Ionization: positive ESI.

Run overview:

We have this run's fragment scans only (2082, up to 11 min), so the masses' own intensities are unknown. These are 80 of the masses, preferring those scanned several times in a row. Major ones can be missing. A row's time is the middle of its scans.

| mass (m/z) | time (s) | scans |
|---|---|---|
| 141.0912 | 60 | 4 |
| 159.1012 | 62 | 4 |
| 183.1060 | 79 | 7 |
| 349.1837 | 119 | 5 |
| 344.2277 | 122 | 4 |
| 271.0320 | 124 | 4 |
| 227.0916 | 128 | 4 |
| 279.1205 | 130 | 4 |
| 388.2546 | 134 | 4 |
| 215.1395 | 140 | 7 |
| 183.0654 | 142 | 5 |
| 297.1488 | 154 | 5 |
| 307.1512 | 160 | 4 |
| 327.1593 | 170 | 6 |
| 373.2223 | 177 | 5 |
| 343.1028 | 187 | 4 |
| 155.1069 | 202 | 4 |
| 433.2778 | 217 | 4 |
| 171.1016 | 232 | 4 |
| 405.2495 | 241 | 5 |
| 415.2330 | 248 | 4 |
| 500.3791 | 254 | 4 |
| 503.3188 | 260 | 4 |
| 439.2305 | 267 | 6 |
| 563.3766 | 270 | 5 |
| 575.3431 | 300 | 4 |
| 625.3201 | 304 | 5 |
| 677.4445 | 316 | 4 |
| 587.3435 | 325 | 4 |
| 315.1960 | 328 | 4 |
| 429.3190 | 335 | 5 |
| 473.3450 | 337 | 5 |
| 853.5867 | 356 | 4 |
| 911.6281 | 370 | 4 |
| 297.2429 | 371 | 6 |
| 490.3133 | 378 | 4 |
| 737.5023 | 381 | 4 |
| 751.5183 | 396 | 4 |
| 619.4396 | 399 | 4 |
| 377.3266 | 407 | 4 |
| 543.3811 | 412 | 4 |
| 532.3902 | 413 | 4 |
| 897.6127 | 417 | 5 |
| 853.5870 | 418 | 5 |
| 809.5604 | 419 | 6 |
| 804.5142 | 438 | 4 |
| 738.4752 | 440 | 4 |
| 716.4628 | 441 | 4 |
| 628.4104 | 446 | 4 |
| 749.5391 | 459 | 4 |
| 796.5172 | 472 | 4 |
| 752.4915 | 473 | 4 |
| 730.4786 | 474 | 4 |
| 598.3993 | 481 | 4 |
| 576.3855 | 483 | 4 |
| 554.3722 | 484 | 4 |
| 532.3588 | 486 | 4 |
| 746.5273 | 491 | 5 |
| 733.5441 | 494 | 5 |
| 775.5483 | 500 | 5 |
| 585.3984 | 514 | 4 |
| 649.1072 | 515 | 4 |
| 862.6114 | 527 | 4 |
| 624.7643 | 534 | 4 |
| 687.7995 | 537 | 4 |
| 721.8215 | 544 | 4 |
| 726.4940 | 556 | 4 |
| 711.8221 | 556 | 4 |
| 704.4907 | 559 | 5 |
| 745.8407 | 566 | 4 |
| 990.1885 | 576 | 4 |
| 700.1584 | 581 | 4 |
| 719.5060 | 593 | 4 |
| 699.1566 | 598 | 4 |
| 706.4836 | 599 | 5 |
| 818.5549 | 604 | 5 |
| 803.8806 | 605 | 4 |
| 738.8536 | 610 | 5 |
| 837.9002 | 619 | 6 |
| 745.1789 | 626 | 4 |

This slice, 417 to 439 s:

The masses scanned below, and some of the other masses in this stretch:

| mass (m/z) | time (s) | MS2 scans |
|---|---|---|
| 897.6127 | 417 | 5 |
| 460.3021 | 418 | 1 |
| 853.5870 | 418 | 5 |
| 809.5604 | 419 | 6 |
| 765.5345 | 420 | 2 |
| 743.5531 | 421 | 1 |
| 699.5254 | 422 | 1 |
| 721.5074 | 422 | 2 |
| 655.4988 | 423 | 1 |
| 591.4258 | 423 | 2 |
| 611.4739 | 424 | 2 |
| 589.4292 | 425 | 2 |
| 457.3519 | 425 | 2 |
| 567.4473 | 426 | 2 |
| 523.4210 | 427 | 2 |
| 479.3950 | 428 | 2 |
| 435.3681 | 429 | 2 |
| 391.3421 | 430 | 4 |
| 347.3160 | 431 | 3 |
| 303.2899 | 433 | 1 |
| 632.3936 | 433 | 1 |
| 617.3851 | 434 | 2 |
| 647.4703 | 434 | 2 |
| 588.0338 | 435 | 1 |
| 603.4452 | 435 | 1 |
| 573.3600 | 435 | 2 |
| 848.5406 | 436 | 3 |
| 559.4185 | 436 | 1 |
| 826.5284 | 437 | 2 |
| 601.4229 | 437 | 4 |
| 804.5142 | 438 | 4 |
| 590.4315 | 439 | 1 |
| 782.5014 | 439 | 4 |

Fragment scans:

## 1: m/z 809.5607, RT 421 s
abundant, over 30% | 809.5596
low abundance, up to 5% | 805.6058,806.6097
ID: Ion formula probably C40H82NaO14+. Another ion of the same compound would help confirm this.

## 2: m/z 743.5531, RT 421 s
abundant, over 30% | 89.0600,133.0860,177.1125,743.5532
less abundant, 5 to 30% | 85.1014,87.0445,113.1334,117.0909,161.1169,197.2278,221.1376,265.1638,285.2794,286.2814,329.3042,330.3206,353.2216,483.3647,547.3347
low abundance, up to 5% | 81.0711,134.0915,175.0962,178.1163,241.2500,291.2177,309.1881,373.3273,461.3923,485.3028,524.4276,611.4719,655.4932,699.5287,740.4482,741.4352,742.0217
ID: Ion C38H79O13+, likely [M+H]+ of C38H78O13; structure open. Estimated probability 0.79. Class: Organooxygen compounds.
Possible structures for C38H78O13 [M+H]+ (probability): CCCCCCCCCCCCCCOCCOCCOCCOCCOCCOCCOCCOCCOCCOCCOCCOCCO, p=46%; other, p=54%
Peak formulas, by exact mass: 85.1014: C6H13+; 87.0445: C4H7O2+; 89.0600: C4H9O2+; 113.1334: C8H17+; 117.0909: C6H13O2+; 133.0860: C6H13O3+; 161.1169: C8H17O3+; 175.0962: C8H15O4+; 177.1125: C8H17O4+; 221.1376: C10H21O5+; 265.1638: C12H25O6+; 285.2794: C18H37O2+; 291.2177: C15H31O5+; 329.3042: C20H41O3+; 547.3347: C24H51O13+; 611.4719: C32H67O10+; 699.5287: C36H75O12+ (C2H4O lost); 743.5532: precursor

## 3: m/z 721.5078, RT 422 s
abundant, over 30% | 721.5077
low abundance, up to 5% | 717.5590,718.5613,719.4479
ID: Ion formula probably C36H74NaO12+. Another ion of the same compound would help confirm this.

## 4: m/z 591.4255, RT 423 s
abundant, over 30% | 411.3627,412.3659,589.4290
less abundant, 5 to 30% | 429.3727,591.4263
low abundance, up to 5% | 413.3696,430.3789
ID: Ion C35H59O7+, likely [M+H]+ of C35H58O7; structure open.

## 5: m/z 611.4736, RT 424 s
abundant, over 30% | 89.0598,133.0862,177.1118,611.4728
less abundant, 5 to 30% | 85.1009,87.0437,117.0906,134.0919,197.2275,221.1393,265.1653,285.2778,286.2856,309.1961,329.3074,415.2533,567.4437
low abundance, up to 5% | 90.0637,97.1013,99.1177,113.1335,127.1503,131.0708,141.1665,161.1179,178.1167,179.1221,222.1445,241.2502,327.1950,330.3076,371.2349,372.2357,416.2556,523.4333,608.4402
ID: [M+H]+ of C32H66O10; probably CCCCCCCCCCCCCCOCCOCCOCCOCCOCCOCCOCCOCCOCCO or a near isomer. Estimated probability 0.72. Class: Organooxygen compounds.
Peak formulas, by exact mass: 85.1009: C6H13+; 87.0437: C4H7O2+; 89.0598: C4H9O2+; 97.1013: C7H13+; 99.1177: C7H15+; 117.0906: C6H13O2+; 131.0708: C6H11O3+; 133.0862: C6H13O3+; 177.1118: C8H17O4+; 221.1393: C10H21O5+; 265.1653: C12H25O6+; 285.2778: C18H37O2+; 415.2533: C18H39O10+; 611.4728: precursor

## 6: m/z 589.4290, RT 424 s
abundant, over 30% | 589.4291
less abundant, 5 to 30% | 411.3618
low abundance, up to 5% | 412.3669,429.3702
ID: Ion C30H62NaO9+, likely [M+Na]+ of C30H62O9; structure open. Another ion of the same compound would help confirm this. Estimated probability 0.76.

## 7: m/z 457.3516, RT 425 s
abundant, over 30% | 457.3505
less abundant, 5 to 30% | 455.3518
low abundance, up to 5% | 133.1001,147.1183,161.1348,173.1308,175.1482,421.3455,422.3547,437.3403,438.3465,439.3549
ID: Ion formula probably C24H50NaO6+. Another ion of the same compound would help confirm this.

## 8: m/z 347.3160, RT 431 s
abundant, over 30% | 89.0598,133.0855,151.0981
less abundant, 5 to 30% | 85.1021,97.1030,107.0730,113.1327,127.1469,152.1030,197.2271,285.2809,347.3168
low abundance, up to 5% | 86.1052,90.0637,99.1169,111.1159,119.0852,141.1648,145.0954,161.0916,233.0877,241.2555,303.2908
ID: Ion C20H43O4+, likely [M+H]+ of C20H42O4; structure open. This scan alone may not settle the call. Estimated probability 0.85.
Possible structures for C20H42O4 [M+H]+ (probability): 2-[2-(2-tetradecoxyethoxy)ethoxy]ethanol, CCCCCCCCCCCCCCOCCOCCOCCO, p=34%; 2-[2-(2-tetradecan-5-yloxyethoxy)ethoxy]ethanol, CCCCCCCCCC(CCCC)OCCOCCOCCO, p=3%; other, p=63%
Peak formulas, by exact mass: 85.1021: C6H13+; 99.1169: C7H15+; 113.1327: C8H17+; 141.1648: C10H21+; 197.2271: C14H29+; 347.3168: precursor

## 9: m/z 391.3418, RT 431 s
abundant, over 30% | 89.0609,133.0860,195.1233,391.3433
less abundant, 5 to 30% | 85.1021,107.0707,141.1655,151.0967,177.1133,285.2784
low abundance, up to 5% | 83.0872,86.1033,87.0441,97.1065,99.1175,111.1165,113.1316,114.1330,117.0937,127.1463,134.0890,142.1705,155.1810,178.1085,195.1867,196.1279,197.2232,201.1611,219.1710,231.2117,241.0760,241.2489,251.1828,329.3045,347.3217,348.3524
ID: Ion C22H47O5+, likely [M+H]+ of C22H46O5; structure open. This scan alone may not settle the call. Estimated probability 0.77.
Possible structures for C22H46O5 [M+H]+ (probability): 2-[2-[2-(2-tetradecoxyethoxy)ethoxy]ethoxy]ethanol, CCCCCCCCCCCCCCOCCOCCOCCOCCO, p=27%; 2-[2-[2-(2-tetradecan-6-yloxyethoxy)ethoxy]ethoxy]ethanol, CCCCCCCCC(CCCCC)OCCOCCOCCOCCO, p=5%; 1-[2-[2-[2-(2-hexoxyethoxy)ethoxy]ethoxy]ethoxy]octane, CCCCCCCCOCCOCCOCCOCCOCCCCCC, p=5%; 1-[2-[2-[2-(2-heptoxyethoxy)ethoxy]ethoxy]ethoxy]heptane, CCCCCCCOCCOCCOCCOCCOCCCCCCC, p=4%; 2-[2-[2-(2-tetradecan-4-yloxyethoxy)ethoxy]ethoxy]ethanol, CCCCCCCCCCC(CCC)OCCOCCOCCOCCO, p=3%; other, p=56%
Peak formulas, by exact mass: 85.1021: C6H13+; 99.1175: C7H15+; 107.0707: C4H11O3+; 111.1165: C8H15+; 151.0967: C6H15O4+; 195.1233: C8H19O5+; 285.2784: C18H37O2+; 391.3433: precursor

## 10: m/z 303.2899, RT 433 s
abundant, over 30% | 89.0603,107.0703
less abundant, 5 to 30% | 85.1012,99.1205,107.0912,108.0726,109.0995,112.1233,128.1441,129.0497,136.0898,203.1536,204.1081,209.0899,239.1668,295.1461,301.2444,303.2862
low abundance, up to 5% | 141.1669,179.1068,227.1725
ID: Ion formula probably C18H39O3+. This scan alone may not settle the call. Estimated probability 0.77.
Possible structures for C18H38O3 [M+H]+ (probability): 2-(2-tetradecoxyethoxy)ethanol, CCCCCCCCCCCCCCOCCOCCO, p=10%; 2-methoxy-3-tetradecoxypropan-1-ol, CCCCCCCCCCCCCCOCC(CO)OC, p=6%; 2-(2-tetradecan-4-yloxyethoxy)ethanol, CCCCCCCCCCC(CCC)OCCOCCO, p=5%; 2-(2-tetradecan-7-yloxyethoxy)ethanol, CCCCCCCC(CCCCCC)OCCOCCO, p=3%; 2-[2-(8-ethyldodecan-6-yloxy)ethoxy]ethanol, CCCCCC(CC(CC)CCCC)OCCOCCO, p=3%; other, p=73%
Peak formulas, by exact mass: 85.1012: C6H13+; 107.0703: C4H11O3+; 303.2862: precursor

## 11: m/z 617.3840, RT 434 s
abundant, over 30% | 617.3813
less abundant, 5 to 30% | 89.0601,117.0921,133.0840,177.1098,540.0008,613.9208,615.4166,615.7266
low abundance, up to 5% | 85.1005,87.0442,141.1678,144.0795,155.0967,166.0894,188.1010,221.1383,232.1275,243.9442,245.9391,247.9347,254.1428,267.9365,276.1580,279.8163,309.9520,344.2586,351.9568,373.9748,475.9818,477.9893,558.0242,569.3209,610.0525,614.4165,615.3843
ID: By mass alone: 89.0601 C4H9O2+, 87.0442 C4H7O2+, 85.1005 C6H13+. Formula: undetermined. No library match.

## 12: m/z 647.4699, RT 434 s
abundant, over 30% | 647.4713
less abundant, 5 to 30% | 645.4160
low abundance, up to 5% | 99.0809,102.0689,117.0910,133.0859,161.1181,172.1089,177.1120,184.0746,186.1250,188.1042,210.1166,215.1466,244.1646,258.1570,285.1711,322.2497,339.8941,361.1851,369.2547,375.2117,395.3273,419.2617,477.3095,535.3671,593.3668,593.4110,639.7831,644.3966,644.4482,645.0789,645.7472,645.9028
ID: By mass alone: 133.0859 C6H13O3+, 117.0910 C6H13O2+, 99.0809 C6H11O+. Formula: undetermined. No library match.

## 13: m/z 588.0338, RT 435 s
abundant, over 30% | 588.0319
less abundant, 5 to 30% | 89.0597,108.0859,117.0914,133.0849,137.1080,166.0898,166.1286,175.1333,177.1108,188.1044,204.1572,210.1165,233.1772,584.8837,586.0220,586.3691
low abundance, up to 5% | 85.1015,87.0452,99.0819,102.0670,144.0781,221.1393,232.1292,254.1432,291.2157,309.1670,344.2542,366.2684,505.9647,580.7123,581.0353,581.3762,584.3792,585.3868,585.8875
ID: By mass alone: 137.1080 C8H13N2+, 117.0914 C6H13O2+, 89.0597 C4H9O2+, 85.1015 C6H13+. Formula: undetermined. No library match.

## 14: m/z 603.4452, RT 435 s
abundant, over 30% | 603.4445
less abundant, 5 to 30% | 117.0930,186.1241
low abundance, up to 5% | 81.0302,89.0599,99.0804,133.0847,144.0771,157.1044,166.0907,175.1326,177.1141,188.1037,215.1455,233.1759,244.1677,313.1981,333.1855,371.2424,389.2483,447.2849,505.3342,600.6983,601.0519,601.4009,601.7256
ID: Ion formula probably C31H64NaO9+. Another ion of the same compound would help confirm this.

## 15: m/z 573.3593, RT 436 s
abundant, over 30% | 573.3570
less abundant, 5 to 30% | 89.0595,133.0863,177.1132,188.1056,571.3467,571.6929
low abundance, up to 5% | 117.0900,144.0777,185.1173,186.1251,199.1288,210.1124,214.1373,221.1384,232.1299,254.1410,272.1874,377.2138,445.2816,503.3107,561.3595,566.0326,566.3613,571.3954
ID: By mass alone: 133.0863 C6H13O3+, 89.0595 C4H9O2+. Formula: undetermined. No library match.

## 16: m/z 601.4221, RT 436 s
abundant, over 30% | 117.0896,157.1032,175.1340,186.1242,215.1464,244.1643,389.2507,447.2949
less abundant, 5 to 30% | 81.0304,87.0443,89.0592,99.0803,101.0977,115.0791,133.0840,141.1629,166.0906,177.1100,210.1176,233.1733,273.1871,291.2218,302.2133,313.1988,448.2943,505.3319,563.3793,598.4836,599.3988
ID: By mass alone: 99.0803 C6H11O+, 89.0592 C4H9O2+, 87.0443 C4H7O2+. Formula: undetermined. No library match.

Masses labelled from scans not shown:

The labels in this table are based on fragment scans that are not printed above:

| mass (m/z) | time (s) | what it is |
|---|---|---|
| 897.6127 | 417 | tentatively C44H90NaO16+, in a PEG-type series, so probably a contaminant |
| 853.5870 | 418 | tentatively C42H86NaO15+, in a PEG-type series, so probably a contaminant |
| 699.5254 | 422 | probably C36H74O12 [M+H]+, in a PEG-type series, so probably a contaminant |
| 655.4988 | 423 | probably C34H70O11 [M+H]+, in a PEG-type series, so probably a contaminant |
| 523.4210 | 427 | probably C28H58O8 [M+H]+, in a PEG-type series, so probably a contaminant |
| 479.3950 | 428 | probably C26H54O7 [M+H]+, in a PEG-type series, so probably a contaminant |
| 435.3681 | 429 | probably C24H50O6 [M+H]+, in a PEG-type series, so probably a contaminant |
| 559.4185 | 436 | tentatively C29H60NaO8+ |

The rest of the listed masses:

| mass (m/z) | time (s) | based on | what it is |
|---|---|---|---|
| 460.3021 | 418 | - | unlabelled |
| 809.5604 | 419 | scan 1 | tentatively C40H82NaO14+, in a PEG-type series, so probably a contaminant |
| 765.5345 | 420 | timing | probably [M+Na]+ of the molecule that gives 743.5531 (C38H78O13), in a PEG-type series, so probably a contaminant |
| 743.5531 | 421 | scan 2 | probably C38H78O13 [M+H]+, in a PEG-type series, so probably a contaminant |
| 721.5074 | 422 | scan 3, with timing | probably [M+Na]+ of the molecule that gives 699.5254 (C36H74O12), in a PEG-type series, so probably a contaminant |
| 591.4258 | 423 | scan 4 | probably C35H58O7 [M+H]+ |
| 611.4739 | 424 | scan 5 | likely CCCCCCCCCCCCCCOCCOCCOCCOCCOCCOCCOCCOCCOCCO or an isomer, C32H66O10 [M+H]+, usually a lab contaminant |
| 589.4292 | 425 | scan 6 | probably C30H62O9 [M+Na]+, in a PEG-type series, so probably a contaminant |
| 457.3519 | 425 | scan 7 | tentatively C24H50NaO6+ |
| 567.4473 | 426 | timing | probably [M+H]+ of the molecule that gives 589.4292 (C30H62O9), in a PEG-type series, so probably a contaminant |
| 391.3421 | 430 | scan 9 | probably C22H46O5 [M+H]+, in a PEG-type series, so probably a contaminant |
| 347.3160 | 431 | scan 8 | probably C20H42O4 [M+H]+, in a PEG-type series, so probably a contaminant |
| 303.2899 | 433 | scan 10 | tentatively C18H39O3+, in a PEG-type series, so probably a contaminant |
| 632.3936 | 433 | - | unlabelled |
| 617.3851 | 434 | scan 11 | unlabelled |
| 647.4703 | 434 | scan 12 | unlabelled |
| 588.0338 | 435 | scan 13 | unlabelled |
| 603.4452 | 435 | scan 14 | tentatively C31H64NaO9+ |
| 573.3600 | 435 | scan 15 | unlabelled |
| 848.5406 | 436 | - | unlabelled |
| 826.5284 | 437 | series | probably a PEG-type polymer or detergent, in a series 44.026 Da apart in neutral mass |
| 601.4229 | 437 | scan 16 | unlabelled |
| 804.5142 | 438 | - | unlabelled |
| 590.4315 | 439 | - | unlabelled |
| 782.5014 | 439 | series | probably a PEG-type polymer or detergent, in a series 44.026 Da apart in neutral mass |

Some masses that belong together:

- At 421 s, 2 masses probably come from one molecule, C38H78O13, in a PEG-type series, so probably a contaminant: 743.5531 [M+H]+ and 765.5345 [M+Na]+.
- At 422 s, 2 masses probably come from one molecule, C36H74O12, in a PEG-type series, so probably a contaminant: 699.5254 [M+H]+ and 721.5074 [M+Na]+.
- At 425 s, 2 masses probably come from one molecule, C30H62O9, in a PEG-type series, so probably a contaminant: 589.4292 [M+Na]+ and 567.4473 [M+H]+.